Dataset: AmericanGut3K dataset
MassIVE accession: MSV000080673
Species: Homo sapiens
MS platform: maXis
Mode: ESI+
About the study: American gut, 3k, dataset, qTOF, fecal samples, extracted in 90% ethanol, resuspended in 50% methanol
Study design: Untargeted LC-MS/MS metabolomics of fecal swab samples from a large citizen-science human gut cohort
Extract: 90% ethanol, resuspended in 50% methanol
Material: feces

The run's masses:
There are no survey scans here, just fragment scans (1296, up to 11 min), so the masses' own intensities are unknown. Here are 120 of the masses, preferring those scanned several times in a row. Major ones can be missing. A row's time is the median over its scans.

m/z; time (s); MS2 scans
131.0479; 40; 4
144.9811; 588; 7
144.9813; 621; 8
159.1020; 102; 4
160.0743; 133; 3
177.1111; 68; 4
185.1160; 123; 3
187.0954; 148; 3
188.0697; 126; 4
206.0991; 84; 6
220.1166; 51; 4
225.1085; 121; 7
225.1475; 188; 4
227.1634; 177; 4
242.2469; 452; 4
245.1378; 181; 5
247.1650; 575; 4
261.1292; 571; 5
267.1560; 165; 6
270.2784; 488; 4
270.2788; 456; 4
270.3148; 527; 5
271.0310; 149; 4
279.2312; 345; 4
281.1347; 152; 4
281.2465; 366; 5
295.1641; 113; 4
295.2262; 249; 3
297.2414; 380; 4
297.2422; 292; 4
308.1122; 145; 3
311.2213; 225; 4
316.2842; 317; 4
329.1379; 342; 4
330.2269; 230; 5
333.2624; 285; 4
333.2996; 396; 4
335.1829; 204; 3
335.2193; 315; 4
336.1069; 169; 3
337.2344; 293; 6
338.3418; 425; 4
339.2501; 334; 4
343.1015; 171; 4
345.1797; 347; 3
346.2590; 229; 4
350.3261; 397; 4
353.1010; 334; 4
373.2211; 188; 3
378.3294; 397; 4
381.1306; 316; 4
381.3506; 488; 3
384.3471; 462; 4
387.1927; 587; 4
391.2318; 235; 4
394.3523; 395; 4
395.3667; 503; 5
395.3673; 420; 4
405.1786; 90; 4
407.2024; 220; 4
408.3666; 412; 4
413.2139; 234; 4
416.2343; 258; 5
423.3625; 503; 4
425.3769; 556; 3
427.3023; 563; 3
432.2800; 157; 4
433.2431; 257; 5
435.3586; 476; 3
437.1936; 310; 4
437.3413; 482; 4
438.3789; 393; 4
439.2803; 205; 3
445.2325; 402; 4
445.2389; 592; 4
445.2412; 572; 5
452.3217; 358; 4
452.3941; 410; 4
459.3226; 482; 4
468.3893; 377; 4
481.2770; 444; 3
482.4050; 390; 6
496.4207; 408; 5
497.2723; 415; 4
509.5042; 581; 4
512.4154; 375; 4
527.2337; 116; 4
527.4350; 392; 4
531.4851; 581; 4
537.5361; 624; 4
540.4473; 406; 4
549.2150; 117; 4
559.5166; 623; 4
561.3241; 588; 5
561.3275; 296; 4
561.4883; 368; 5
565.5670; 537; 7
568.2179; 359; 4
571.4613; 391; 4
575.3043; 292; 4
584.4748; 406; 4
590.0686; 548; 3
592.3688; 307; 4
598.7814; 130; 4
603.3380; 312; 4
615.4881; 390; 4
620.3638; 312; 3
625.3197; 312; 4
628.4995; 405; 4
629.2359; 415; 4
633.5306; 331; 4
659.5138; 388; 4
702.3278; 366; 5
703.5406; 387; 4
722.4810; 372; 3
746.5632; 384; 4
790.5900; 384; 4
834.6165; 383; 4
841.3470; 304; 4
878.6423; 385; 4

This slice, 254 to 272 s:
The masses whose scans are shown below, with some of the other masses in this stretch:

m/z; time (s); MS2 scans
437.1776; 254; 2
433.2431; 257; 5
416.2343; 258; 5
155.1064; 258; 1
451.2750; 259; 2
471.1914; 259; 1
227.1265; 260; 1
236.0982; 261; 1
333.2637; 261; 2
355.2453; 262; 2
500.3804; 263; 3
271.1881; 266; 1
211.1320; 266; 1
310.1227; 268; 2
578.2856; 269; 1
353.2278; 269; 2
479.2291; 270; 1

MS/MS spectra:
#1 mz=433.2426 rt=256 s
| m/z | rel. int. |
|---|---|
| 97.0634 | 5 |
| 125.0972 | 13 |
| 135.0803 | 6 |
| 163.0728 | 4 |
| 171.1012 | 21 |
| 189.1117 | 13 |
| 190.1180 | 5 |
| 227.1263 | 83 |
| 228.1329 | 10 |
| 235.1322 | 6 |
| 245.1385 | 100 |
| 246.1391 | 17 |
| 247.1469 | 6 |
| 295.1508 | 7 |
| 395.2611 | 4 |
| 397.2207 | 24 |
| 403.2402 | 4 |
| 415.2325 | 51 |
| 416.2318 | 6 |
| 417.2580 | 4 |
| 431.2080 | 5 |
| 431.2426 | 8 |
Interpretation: Best ion formula, uncertain: C21H37O9+.
Fragment ions: 415.2325 C21H35O8+ loss of H2O; 397.2207 C21H33O7+ loss of 2 H2O; 245.1385 C12H21O5+; 235.1322 C14H19O3+; 227.1263 C12H19O4+; 189.1117 C9H17O4+; 171.1012 C9H15O3+; 135.0803 C9H11O+

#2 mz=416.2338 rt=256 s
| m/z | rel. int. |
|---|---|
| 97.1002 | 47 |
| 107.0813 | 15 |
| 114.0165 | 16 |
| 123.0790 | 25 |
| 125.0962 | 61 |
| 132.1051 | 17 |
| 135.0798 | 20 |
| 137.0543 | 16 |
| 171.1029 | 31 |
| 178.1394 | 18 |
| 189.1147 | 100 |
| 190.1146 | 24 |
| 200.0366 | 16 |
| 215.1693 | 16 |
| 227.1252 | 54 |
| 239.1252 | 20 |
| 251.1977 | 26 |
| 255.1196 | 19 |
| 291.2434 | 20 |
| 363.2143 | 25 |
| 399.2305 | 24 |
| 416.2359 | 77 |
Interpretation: Small ions: 125.0962 C8H13O+, 107.0813 C3H11N2O2+, 97.1002 C7H13+.

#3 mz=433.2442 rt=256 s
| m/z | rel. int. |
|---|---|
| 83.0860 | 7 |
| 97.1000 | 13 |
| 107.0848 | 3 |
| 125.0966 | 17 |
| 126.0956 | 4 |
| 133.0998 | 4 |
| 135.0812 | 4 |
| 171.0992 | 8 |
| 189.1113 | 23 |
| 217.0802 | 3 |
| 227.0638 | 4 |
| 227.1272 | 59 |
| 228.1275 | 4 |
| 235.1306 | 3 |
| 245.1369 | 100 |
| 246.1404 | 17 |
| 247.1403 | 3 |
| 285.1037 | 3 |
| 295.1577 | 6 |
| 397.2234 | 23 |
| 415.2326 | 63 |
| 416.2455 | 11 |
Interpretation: Best ion formula, uncertain: C21H37O9+.
Fragment ions: 415.2326 C21H35O8+ loss of H2O; 397.2234 C21H33O7+ loss of 2 H2O; 245.1369 C12H21O5+; 227.1272 C12H19O4+; 189.1113 C9H17O4+; 125.0966 C8H13O+; 97.1000 C7H13+; 83.0860 C6H11+

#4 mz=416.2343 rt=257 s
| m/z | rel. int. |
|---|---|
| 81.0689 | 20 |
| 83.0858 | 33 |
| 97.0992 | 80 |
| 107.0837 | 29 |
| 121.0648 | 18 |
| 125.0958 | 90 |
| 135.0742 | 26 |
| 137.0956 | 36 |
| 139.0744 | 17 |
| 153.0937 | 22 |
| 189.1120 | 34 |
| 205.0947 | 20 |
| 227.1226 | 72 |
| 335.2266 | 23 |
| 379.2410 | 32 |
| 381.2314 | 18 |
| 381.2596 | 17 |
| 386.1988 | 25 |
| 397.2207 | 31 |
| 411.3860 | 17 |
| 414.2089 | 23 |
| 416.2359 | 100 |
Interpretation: Small ions: 121.0648 C8H9O+, 83.0858 C6H11+, 81.0689 C6H9+.

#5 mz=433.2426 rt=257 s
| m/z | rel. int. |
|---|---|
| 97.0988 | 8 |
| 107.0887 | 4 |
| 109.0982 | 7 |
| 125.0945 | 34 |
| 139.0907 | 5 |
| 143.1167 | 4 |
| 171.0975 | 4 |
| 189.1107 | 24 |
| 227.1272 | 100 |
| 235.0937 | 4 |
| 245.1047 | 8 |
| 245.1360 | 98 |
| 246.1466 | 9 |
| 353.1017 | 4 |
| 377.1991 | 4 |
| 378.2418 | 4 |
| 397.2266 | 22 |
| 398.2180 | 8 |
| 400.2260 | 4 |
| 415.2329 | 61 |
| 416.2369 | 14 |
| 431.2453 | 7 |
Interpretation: Best ion formula, uncertain: C21H37O9+.
Fragment ions: 415.2329 C21H35O8+ loss of H2O; 227.1272 C12H19O4+; 189.1107 C9H17O4+

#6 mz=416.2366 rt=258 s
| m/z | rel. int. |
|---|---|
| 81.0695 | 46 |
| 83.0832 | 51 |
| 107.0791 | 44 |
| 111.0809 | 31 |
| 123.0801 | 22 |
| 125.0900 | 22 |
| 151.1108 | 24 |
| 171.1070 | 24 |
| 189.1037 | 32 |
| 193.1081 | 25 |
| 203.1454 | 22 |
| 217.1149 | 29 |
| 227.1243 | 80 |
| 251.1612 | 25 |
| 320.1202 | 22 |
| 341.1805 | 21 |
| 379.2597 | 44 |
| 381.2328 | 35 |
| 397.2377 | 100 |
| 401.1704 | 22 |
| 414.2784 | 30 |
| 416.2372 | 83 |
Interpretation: Small ions: 111.0809 C7H11O+, 81.0695 C6H9+.

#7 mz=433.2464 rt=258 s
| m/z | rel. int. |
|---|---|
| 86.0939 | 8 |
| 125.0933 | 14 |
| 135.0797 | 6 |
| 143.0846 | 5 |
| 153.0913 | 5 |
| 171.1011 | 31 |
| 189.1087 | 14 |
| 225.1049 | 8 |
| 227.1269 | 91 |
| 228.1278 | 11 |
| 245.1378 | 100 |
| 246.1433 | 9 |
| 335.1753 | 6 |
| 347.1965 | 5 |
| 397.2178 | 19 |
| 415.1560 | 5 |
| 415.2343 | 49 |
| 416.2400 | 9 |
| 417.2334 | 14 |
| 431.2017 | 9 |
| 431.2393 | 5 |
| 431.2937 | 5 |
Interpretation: Best ion formula, uncertain: C21H37O9+.
Fragment ions: 415.2343 C21H35O8+ loss of H2O; 245.1378 C12H21O5+; 227.1269 C12H19O4+; 171.1011 C9H15O3+; 153.0913 C9H13O2+; 143.0846 C11H11+; 135.0797 C9H11O+

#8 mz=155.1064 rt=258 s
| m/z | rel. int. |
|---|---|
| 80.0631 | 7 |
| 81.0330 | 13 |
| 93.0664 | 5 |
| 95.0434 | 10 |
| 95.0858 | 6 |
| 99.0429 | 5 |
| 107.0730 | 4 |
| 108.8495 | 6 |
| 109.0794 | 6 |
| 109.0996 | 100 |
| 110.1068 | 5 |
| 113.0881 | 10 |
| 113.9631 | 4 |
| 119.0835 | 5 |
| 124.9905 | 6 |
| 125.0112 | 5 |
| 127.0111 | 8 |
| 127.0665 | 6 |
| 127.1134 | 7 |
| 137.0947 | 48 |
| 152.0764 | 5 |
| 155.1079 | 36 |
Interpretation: Best ion formula, uncertain: C9H15O2+. The call may need more than this one scan.

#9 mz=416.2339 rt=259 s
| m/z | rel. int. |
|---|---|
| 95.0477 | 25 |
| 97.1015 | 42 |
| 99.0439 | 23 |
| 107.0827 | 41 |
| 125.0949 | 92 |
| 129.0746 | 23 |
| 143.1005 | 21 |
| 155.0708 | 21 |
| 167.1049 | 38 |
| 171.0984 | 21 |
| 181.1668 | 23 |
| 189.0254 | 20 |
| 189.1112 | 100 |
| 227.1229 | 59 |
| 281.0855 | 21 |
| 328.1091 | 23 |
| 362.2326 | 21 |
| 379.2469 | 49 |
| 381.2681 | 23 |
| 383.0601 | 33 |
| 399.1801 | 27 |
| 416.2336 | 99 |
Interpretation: Small ions: 155.0708 C8H11O3+, 97.1015 C7H13+.

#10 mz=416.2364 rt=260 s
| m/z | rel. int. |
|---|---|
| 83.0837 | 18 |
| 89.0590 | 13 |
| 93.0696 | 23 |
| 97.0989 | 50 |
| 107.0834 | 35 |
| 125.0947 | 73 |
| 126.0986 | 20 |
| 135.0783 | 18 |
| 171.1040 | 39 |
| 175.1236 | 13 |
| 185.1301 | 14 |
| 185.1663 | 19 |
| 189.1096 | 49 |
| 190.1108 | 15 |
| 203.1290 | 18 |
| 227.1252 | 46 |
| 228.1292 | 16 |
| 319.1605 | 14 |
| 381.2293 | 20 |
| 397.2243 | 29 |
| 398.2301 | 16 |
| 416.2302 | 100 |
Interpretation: Small ions: 93.0696 C7H9+, 89.0590 C4H9O2+.

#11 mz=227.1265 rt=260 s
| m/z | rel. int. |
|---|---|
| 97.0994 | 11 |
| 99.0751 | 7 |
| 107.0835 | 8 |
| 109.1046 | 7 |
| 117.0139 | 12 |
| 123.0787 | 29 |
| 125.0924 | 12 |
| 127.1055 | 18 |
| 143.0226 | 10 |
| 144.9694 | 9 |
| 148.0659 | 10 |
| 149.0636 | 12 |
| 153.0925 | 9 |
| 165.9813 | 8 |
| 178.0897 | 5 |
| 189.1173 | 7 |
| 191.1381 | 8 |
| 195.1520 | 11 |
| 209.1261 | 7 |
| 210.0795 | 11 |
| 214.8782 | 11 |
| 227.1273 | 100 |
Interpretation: Best ion formula, uncertain: C12H19O4+. May be an in-source fragment. Some main peaks are unassigned, so the spectrum may be mixed.

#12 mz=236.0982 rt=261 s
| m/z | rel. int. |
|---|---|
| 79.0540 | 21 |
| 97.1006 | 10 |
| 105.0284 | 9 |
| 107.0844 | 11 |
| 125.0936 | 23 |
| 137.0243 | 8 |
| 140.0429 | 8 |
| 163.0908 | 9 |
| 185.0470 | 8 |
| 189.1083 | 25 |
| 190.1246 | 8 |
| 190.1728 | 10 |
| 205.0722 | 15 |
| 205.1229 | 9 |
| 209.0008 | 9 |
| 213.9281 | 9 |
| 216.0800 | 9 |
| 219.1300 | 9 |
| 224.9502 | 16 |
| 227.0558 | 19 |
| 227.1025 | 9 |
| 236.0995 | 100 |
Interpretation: No annotation.

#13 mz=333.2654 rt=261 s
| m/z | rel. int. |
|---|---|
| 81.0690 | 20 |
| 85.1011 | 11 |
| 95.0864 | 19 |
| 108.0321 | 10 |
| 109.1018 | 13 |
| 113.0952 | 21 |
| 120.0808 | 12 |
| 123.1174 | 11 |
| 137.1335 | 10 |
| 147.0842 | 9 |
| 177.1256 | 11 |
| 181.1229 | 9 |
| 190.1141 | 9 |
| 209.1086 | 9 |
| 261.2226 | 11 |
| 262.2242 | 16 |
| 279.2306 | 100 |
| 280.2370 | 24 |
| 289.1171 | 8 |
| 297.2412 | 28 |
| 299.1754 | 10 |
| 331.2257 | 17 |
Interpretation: Small ions: 123.1174 C9H15+, 120.0808 C8H10N+, 109.1018 C8H13+, 85.1011 C6H13+, 81.0690 C6H9+. Ranked ion formulas (unconfirmed): C18H37O5+, score 0.11.

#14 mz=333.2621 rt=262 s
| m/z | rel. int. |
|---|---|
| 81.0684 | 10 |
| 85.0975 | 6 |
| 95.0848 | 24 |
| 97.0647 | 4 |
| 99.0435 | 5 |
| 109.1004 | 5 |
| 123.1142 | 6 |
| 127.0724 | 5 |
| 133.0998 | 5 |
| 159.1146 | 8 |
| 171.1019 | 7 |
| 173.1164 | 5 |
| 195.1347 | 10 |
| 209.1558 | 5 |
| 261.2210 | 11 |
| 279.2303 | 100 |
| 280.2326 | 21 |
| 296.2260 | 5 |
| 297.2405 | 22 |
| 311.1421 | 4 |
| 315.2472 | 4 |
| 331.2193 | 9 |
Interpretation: C18H37O5+; most likely C18H36O5 as [M+H]+. No structure assigned. Estimated probability 0.82.
Fragment ions: 297.2405 C18H33O3+ loss of 2 H2O; 279.2303 C18H31O2+ loss of 3 H2O; 261.2210 C18H29O+; 173.1164 C9H17O3+; 171.1019 C9H15O3+; 109.1004 C8H13+; 99.0435 C5H7O2+; 97.0647 C6H9O+; 95.0848 C7H11+

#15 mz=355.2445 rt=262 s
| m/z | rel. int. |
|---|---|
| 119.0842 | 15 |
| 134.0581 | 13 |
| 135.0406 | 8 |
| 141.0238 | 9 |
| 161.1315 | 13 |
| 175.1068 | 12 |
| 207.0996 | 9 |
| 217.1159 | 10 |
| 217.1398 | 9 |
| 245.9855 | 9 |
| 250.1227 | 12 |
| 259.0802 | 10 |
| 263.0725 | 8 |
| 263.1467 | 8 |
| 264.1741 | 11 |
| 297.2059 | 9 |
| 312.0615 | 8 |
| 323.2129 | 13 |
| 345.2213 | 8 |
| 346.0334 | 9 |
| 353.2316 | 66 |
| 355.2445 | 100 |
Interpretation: Comes out with scan 14, and the two masses fit one molecule, C18H36O5, as [M+H]+ there and [M+Na]+ here. So this ion is probably C18H36NaO5+.

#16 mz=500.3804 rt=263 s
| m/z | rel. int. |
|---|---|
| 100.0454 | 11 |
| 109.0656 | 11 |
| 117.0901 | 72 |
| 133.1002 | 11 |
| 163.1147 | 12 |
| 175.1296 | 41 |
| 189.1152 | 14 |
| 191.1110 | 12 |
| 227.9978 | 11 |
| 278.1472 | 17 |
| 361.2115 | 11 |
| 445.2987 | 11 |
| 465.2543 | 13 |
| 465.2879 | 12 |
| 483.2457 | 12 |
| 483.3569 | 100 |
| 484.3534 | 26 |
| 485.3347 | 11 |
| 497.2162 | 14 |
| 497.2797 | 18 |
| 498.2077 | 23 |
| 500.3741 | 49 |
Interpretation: The ion is C24H54NO9+. A better scan would help confirm this.

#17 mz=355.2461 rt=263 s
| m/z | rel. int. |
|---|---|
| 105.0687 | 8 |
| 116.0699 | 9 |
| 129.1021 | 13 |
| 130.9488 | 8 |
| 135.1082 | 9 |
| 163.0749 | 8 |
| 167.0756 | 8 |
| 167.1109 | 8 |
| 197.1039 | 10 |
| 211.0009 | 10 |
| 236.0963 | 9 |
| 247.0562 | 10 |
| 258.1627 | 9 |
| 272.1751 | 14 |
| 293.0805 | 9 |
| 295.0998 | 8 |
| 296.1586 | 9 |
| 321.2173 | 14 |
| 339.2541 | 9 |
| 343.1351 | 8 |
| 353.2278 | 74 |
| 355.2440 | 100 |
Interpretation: Comes out with scan 14, and together they fit one molecule, C18H36O5, as [M+H]+ there and [M+Na]+ here. Going by this scan only: Small ions: 116.0699 C5H10NO2+.

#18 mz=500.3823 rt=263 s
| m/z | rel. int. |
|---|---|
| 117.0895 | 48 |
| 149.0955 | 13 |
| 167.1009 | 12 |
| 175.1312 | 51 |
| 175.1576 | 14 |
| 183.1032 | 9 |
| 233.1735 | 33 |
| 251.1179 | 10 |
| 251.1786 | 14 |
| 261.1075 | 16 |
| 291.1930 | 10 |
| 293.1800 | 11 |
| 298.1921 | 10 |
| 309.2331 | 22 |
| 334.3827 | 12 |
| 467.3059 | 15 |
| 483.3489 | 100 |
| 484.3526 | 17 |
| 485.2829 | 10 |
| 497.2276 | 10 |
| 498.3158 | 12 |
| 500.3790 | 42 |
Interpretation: Best ion formula, uncertain: C24H54NO9+. A better scan would help confirm this.

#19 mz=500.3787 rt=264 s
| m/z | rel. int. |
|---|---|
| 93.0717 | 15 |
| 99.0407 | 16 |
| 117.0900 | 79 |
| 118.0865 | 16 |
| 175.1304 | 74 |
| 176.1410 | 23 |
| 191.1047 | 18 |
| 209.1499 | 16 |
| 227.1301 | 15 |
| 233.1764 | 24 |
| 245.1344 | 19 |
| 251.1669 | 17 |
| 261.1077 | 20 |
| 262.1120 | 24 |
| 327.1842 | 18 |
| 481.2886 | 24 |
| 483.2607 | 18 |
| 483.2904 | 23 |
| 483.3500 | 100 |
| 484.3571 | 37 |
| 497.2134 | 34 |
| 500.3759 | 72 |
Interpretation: Best ion formula, uncertain: C24H54NO9+.

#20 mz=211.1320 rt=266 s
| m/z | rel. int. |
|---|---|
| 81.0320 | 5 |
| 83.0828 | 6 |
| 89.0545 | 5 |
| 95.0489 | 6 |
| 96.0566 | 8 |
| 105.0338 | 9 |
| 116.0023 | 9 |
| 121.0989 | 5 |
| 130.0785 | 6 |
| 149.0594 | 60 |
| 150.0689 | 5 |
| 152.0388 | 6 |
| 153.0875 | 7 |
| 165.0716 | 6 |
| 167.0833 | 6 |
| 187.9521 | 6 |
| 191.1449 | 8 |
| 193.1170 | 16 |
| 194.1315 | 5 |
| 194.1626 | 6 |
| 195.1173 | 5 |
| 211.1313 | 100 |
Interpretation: Best ion formula, uncertain: C12H19O3+.

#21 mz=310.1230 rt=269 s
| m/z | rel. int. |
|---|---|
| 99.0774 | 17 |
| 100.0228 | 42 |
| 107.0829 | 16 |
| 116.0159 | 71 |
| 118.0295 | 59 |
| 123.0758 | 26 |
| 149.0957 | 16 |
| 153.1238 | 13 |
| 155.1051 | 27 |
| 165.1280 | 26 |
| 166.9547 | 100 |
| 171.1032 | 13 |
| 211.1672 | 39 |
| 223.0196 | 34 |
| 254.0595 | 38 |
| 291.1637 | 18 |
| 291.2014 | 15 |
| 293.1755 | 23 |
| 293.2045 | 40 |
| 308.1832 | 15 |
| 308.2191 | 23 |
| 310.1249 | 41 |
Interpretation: Losses from the precursor: C4H8 to 254.0595. Small ions: 165.1280 C11H17O+.

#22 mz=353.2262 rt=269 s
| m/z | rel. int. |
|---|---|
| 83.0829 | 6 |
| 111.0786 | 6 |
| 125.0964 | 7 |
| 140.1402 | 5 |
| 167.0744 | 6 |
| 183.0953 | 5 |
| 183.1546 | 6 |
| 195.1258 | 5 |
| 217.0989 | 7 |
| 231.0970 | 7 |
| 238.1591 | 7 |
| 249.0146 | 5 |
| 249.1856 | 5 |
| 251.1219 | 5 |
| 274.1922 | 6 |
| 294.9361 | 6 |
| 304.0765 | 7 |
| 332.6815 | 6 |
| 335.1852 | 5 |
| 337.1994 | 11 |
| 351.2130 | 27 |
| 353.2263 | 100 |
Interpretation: Small ions: 125.0964 C8H13O+.

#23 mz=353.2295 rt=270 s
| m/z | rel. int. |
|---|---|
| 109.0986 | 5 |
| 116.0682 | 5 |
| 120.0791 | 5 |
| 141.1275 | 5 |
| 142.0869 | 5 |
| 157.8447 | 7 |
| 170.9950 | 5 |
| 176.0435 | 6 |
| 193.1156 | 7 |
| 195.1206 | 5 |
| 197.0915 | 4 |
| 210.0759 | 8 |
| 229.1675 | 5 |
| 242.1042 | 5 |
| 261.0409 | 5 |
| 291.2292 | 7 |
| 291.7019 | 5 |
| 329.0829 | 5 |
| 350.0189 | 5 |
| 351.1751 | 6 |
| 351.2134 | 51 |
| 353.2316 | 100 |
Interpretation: Small ions: 142.0869 C7H12NO2+, 141.1275 C9H17O+.

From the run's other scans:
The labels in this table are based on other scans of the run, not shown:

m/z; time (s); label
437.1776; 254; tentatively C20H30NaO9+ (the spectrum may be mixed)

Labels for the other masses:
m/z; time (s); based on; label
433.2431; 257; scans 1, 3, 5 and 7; tentatively C21H37O9+
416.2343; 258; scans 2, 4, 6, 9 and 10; unknown
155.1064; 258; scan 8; tentatively C9H15O2+
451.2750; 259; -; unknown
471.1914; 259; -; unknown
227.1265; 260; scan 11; tentatively C12H19O4+ (the spectrum may be mixed)
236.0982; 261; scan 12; unknown
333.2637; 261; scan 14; probably C18H36O5 [M+H]+
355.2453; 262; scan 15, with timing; probably [M+Na]+ of the molecule that gives 333.2637 (C18H36O5)
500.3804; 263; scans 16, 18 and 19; probably C24H54NO9+
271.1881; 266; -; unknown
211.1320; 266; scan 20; tentatively C12H19O3+
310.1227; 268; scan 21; unknown
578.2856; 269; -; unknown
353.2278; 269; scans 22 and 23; unknown
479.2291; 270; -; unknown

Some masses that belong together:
- At 261 s, 2 masses probably come from one molecule, C18H36O5: 333.2637 [M+H]+ and 355.2453 [M+Na]+.